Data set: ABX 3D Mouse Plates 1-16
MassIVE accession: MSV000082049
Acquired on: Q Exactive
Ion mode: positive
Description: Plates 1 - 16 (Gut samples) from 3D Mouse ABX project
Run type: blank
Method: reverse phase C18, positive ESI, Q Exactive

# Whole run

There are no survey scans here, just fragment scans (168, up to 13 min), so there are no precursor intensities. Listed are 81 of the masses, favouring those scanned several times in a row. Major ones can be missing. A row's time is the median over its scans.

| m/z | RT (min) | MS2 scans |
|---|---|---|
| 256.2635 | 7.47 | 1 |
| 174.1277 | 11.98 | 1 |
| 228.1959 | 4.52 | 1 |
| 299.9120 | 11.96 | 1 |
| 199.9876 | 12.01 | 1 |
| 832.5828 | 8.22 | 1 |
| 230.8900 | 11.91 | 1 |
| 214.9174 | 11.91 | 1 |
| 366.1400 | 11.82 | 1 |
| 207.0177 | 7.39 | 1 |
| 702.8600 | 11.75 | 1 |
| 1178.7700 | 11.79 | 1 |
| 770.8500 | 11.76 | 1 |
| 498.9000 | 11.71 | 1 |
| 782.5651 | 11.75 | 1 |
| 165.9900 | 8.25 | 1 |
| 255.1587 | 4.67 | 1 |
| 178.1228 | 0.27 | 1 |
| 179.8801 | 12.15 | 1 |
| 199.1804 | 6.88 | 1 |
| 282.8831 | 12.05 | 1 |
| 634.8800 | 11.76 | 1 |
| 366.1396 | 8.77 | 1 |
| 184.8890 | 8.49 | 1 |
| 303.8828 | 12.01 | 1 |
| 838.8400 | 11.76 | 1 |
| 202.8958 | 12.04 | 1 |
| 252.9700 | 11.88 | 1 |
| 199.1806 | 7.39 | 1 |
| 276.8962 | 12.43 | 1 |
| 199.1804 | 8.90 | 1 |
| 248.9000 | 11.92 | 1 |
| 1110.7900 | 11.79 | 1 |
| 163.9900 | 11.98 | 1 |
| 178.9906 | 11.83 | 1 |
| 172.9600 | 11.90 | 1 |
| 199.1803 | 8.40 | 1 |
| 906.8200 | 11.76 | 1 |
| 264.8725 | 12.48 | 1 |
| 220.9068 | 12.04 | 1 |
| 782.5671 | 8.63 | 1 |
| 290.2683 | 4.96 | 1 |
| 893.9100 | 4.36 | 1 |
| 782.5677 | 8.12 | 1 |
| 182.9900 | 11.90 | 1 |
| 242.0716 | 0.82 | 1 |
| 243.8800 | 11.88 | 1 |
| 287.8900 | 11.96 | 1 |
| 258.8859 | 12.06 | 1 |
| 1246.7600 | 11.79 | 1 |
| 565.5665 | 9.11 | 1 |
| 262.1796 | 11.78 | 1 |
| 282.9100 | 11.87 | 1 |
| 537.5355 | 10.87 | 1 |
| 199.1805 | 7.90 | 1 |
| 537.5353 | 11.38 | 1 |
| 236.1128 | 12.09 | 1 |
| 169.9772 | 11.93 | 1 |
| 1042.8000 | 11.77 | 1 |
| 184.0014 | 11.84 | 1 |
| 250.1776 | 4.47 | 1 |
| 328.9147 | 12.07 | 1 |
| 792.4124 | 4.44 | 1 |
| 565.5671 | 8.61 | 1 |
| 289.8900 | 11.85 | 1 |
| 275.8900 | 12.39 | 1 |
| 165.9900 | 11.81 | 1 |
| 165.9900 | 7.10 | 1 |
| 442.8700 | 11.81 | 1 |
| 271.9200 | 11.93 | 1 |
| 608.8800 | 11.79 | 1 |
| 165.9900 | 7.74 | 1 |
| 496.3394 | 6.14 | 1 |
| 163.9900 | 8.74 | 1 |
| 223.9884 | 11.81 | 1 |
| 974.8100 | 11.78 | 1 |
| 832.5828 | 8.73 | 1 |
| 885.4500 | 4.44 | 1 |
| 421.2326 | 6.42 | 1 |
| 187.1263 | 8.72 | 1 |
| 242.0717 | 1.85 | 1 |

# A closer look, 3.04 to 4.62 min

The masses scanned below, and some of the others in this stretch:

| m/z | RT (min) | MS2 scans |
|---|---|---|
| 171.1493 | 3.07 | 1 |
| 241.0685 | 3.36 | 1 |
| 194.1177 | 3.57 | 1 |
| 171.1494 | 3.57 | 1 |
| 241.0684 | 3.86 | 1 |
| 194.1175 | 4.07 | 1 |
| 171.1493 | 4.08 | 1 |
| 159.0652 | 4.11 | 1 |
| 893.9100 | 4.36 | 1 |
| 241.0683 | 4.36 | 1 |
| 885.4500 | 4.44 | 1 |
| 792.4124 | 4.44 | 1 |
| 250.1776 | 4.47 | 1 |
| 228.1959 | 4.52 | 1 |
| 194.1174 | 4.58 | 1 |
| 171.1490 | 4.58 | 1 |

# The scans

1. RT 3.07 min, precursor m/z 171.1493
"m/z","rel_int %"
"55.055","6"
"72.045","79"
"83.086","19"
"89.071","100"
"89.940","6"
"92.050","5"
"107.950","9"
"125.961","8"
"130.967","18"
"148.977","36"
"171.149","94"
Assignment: Ion C9H19N2O+, likely [M+H]+ of C9H18N2O; structure open.
Possible structures for C9H18N2O [M+H]+ (probability): 3-Cyclohexyl-1,1-dimethylurea, CN(C)C(=O)NC1CCCCC1 (28%); something else (72%)
Peak assignments: 55.055 C4H7+; 72.045 C3H6NO+; 83.086 C6H11+; 89.071 C3H9N2O+; 92.050 C6H6N+; 171.149 C9H19N2O+ precursor

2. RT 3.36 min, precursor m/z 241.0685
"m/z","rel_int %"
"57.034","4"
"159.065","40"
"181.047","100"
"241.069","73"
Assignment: Likely triacetin, CC(=O)OCC(COC(C)=O)OC(C)=O (C9H14O6, [M+Na]+).
Possible structures for C9H14O6 [M+Na]+ (probability): triacetin, CC(=O)OCC(COC(C)=O)OC(C)=O (78%); something else (22%)
Peak assignments: 159.065 C7H11O4+; 181.047 C7H10NaO4+; 241.069 C9H14NaO6+ precursor

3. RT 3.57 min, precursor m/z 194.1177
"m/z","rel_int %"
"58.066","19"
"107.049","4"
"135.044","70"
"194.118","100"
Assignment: [M]+ of C11H16NO2; best candidate, uncertain: (4-carboxyphenyl)methyl-trimethylazanium, C[N+](C)(C)Cc1ccc(C(=O)O)cc1.
Possible structures for C11H16NO2 [M]+ (probability): (4-carboxyphenyl)methyl-trimethylazanium, C[N+](C)(C)Cc1ccc(C(=O)O)cc1 (58%); (3-carboxyphenyl)methyl-trimethylazanium, C[N+](C)(C)Cc1cccc(C(=O)O)c1 (6%); something else (36%)
Peak assignments: 58.066 C3H8N+; 107.049 C7H7O+; 135.044 C8H7O2+; 194.118 C11H16NO2+ precursor

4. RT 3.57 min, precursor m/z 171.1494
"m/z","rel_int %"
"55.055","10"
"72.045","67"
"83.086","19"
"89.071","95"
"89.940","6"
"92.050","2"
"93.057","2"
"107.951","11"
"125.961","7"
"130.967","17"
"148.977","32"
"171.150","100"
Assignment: Ion C9H19N2O+, likely [M+H]+ of C9H18N2O; structure open.
Possible structures for C9H18N2O [M+H]+ (probability): 3-Cyclohexyl-1,1-dimethylurea, CN(C)C(=O)NC1CCCCC1 (28%); something else (72%)
Peak assignments: 55.055 C4H7+; 72.045 C3H6NO+; 83.086 C6H11+; 89.071 C3H9N2O+; 171.150 C9H19N2O+ precursor

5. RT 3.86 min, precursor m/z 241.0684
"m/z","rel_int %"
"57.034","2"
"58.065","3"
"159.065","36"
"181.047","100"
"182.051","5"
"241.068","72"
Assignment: [M+Na]+ of C9H14O6; best candidate, uncertain: triacetin, CC(=O)OCC(COC(C)=O)OC(C)=O. Likely class: Glycerolipids.
Possible structures for C9H14O6 [M+Na]+ (probability): triacetin, CC(=O)OCC(COC(C)=O)OC(C)=O (69%); something else (31%)
Peak assignments: 159.065 C7H11O4+; 181.047 C7H10NaO4+; 241.068 C9H14NaO6+ precursor

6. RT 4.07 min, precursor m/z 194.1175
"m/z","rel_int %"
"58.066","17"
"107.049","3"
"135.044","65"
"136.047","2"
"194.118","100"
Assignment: [M]+ of C11H16NO2; best candidate, uncertain: (4-carboxyphenyl)methyl-trimethylazanium, C[N+](C)(C)Cc1ccc(C(=O)O)cc1.
Possible structures for C11H16NO2 [M]+ (probability): (4-carboxyphenyl)methyl-trimethylazanium, C[N+](C)(C)Cc1ccc(C(=O)O)cc1 (58%); (3-carboxyphenyl)methyl-trimethylazanium, C[N+](C)(C)Cc1cccc(C(=O)O)c1 (6%); something else (36%)
Peak assignments: 58.066 C3H8N+; 107.049 C7H7O+; 135.044 C8H7O2+; 194.118 C11H16NO2+ precursor

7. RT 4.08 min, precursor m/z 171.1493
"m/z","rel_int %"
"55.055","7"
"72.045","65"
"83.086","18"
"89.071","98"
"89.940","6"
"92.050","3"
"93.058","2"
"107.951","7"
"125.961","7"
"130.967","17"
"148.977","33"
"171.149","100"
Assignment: [M+H]+ of C9H18N2O; best candidate, uncertain: 3-Cyclohexyl-1,1-dimethylurea, CN(C)C(=O)NC1CCCCC1.
Possible structures for C9H18N2O [M+H]+ (probability): 3-Cyclohexyl-1,1-dimethylurea, CN(C)C(=O)NC1CCCCC1 (58%); something else (42%)
Peak assignments: 55.055 C4H7+; 72.045 C3H6NO+; 83.086 C6H11+; 89.071 C3H9N2O+; 171.149 C9H19N2O+ precursor

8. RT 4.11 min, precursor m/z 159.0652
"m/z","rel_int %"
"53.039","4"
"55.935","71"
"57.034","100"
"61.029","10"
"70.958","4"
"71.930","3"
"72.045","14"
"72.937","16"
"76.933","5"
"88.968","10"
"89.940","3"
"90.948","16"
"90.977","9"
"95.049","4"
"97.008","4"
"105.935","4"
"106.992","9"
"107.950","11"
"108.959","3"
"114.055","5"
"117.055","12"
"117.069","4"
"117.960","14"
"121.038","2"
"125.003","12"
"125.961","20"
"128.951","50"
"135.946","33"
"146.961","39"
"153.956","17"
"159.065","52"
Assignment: Tentative composition C7H11O4+.

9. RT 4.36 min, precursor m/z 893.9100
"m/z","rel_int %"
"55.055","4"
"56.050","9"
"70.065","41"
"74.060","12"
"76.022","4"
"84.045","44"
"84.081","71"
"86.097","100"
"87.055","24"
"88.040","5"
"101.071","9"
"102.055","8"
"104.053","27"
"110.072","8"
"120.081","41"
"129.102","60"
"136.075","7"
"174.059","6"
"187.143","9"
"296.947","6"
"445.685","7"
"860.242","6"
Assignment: By mass alone: 129.102 C6H13N2O+, 120.081 C8H10N+, 102.055 C4H8NO2+, 101.071 C4H9N2O+, 88.040 C3H6NO2+, 87.055 C3H7N2O+, 86.097 C5H12N+, 84.081 C5H10N+, 84.045 C4H6NO+, 74.060 C3H8NO+, 70.065 C4H8N+, 56.050 C3H6N+. Commonly read as 120.081 (phenylalanine immonium), 86.097 (leucine or isoleucine immonium), 84.081 (lysine or pipecolate immonium), though other structures fit.

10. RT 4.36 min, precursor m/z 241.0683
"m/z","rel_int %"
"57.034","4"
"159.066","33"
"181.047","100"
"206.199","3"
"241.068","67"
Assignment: Likely triacetin, CC(=O)OCC(COC(C)=O)OC(C)=O (C9H14O6, [M+Na]+). Likely class: Glycerolipids.
Possible structures for C9H14O6 [M+Na]+ (probability): triacetin, CC(=O)OCC(COC(C)=O)OC(C)=O (78%); something else (22%)
Peak assignments: 159.066 C7H11O4+; 181.047 C7H10NaO4+; 241.068 C9H14NaO6+ precursor

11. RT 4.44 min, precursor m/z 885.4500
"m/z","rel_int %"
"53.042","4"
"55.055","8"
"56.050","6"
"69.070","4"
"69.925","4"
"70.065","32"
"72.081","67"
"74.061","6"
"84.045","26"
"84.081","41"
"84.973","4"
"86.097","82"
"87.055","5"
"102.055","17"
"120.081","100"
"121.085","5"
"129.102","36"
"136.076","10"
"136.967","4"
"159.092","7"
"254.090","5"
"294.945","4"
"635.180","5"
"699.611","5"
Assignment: By mass alone: 159.092 C10H11N2+, 136.076 C8H10NO+, 129.102 C6H13N2O+, 120.081 C8H10N+, 102.055 C4H8NO2+, 87.055 C3H7N2O+, 86.097 C5H12N+, 84.081 C5H10N+, 84.045 C4H6NO+, 74.061 C3H8NO+, 72.081 C4H10N+, 70.065 C4H8N+, 56.050 C3H6N+, 55.055 C4H7+. Commonly read as 120.081 (phenylalanine immonium), 86.097 (leucine or isoleucine immonium), 84.081 (lysine or pipecolate immonium), though other structures fit.

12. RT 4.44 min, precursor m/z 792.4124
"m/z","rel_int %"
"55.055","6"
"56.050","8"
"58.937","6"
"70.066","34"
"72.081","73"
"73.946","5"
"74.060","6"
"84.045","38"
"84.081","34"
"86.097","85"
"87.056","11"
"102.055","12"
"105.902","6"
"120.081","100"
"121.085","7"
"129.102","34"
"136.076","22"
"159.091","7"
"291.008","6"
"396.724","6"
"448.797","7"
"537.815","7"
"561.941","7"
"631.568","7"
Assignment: By mass alone: 159.091 C10H11N2+, 129.102 C6H13N2O+, 120.081 C8H10N+, 102.055 C4H8NO2+, 87.056 C3H7N2O+, 86.097 C5H12N+, 84.081 C5H10N+, 84.045 C4H6NO+, 74.060 C3H8NO+, 72.081 C4H10N+, 70.066 C4H8N+, 56.050 C3H6N+, 55.055 C4H7+. Commonly read as 120.081 (phenylalanine immonium), 86.097 (leucine or isoleucine immonium), 84.081 (lysine or pipecolate immonium), though other structures fit.

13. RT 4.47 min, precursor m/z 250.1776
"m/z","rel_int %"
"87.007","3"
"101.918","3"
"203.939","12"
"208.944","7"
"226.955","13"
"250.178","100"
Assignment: Likely inorganic or metal-containing ion. A better scan would help confirm this.

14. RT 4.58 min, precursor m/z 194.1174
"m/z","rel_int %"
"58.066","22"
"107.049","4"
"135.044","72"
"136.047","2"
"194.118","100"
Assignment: [M]+ of C11H16NO2; best candidate, uncertain: (4-carboxyphenyl)methyl-trimethylazanium, C[N+](C)(C)Cc1ccc(C(=O)O)cc1.
Possible structures for C11H16NO2 [M]+ (probability): (4-carboxyphenyl)methyl-trimethylazanium, C[N+](C)(C)Cc1ccc(C(=O)O)cc1 (58%); (3-carboxyphenyl)methyl-trimethylazanium, C[N+](C)(C)Cc1cccc(C(=O)O)c1 (6%); something else (36%)
Peak assignments: 58.066 C3H8N+; 107.049 C7H7O+; 135.044 C8H7O2+; 194.118 C11H16NO2+ precursor

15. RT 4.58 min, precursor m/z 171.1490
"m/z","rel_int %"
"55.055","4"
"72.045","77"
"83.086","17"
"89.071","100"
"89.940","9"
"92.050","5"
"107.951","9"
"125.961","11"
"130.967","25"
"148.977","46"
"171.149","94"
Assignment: [M+H]+ of C9H18N2O; a weak lead is 3-Cyclohexyl-1,1-dimethylurea, CN(C)C(=O)NC1CCCCC1 or something close to it.
Possible structures for C9H18N2O [M+H]+ (probability): 3-Cyclohexyl-1,1-dimethylurea, CN(C)C(=O)NC1CCCCC1 (35%); something else (65%)
Peak assignments: 55.055 C4H7+; 72.045 C3H6NO+; 83.086 C6H11+; 89.071 C3H9N2O+; 92.050 C6H6N+; 171.149 C9H19N2O+ precursor

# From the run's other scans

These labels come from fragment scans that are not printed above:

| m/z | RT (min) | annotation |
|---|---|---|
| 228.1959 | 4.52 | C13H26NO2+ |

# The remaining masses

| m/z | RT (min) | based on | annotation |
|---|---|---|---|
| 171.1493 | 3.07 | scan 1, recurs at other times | probably C9H18N2O [M+H]+ (perhaps background, or a peak's tail) |
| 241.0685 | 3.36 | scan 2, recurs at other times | likely triacetin, C9H14O6 [M+Na]+ (perhaps background, or a peak's tail) |
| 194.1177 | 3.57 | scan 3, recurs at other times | tentatively (4-carboxyphenyl)methyl-trimethylazanium, C11H16NO2 [M]+, usually a lab contaminant (perhaps background, or a peak's tail) |
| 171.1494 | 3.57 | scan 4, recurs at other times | probably C9H18N2O [M+H]+ (perhaps background, or a peak's tail) |
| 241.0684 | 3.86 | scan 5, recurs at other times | tentatively triacetin, C9H14O6 [M+Na]+ (perhaps background, or a peak's tail) |
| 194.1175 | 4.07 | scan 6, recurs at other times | tentatively (4-carboxyphenyl)methyl-trimethylazanium, C11H16NO2 [M]+, usually a lab contaminant (perhaps background, or a peak's tail) |
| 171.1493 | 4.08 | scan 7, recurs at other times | tentatively 3-Cyclohexyl-1,1-dimethylurea, C9H18N2O [M+H]+ (perhaps background, or a peak's tail) |
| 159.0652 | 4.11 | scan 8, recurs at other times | tentatively C7H11O4+ (perhaps background, or a peak's tail) |
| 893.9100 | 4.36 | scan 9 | unknown |
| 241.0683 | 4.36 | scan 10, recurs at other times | likely triacetin, C9H14O6 [M+Na]+ (perhaps background, or a peak's tail) |
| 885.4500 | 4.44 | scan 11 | unknown |
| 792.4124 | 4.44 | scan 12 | unknown |
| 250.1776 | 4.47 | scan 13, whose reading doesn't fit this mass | unknown |
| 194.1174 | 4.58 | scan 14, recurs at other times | tentatively (4-carboxyphenyl)methyl-trimethylazanium, C11H16NO2 [M]+, usually a lab contaminant (perhaps background, or a peak's tail) |
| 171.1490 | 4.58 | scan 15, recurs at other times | tentatively 3-Cyclohexyl-1,1-dimethylurea or an isomer, C9H18N2O [M+H]+ (perhaps background, or a peak's tail) |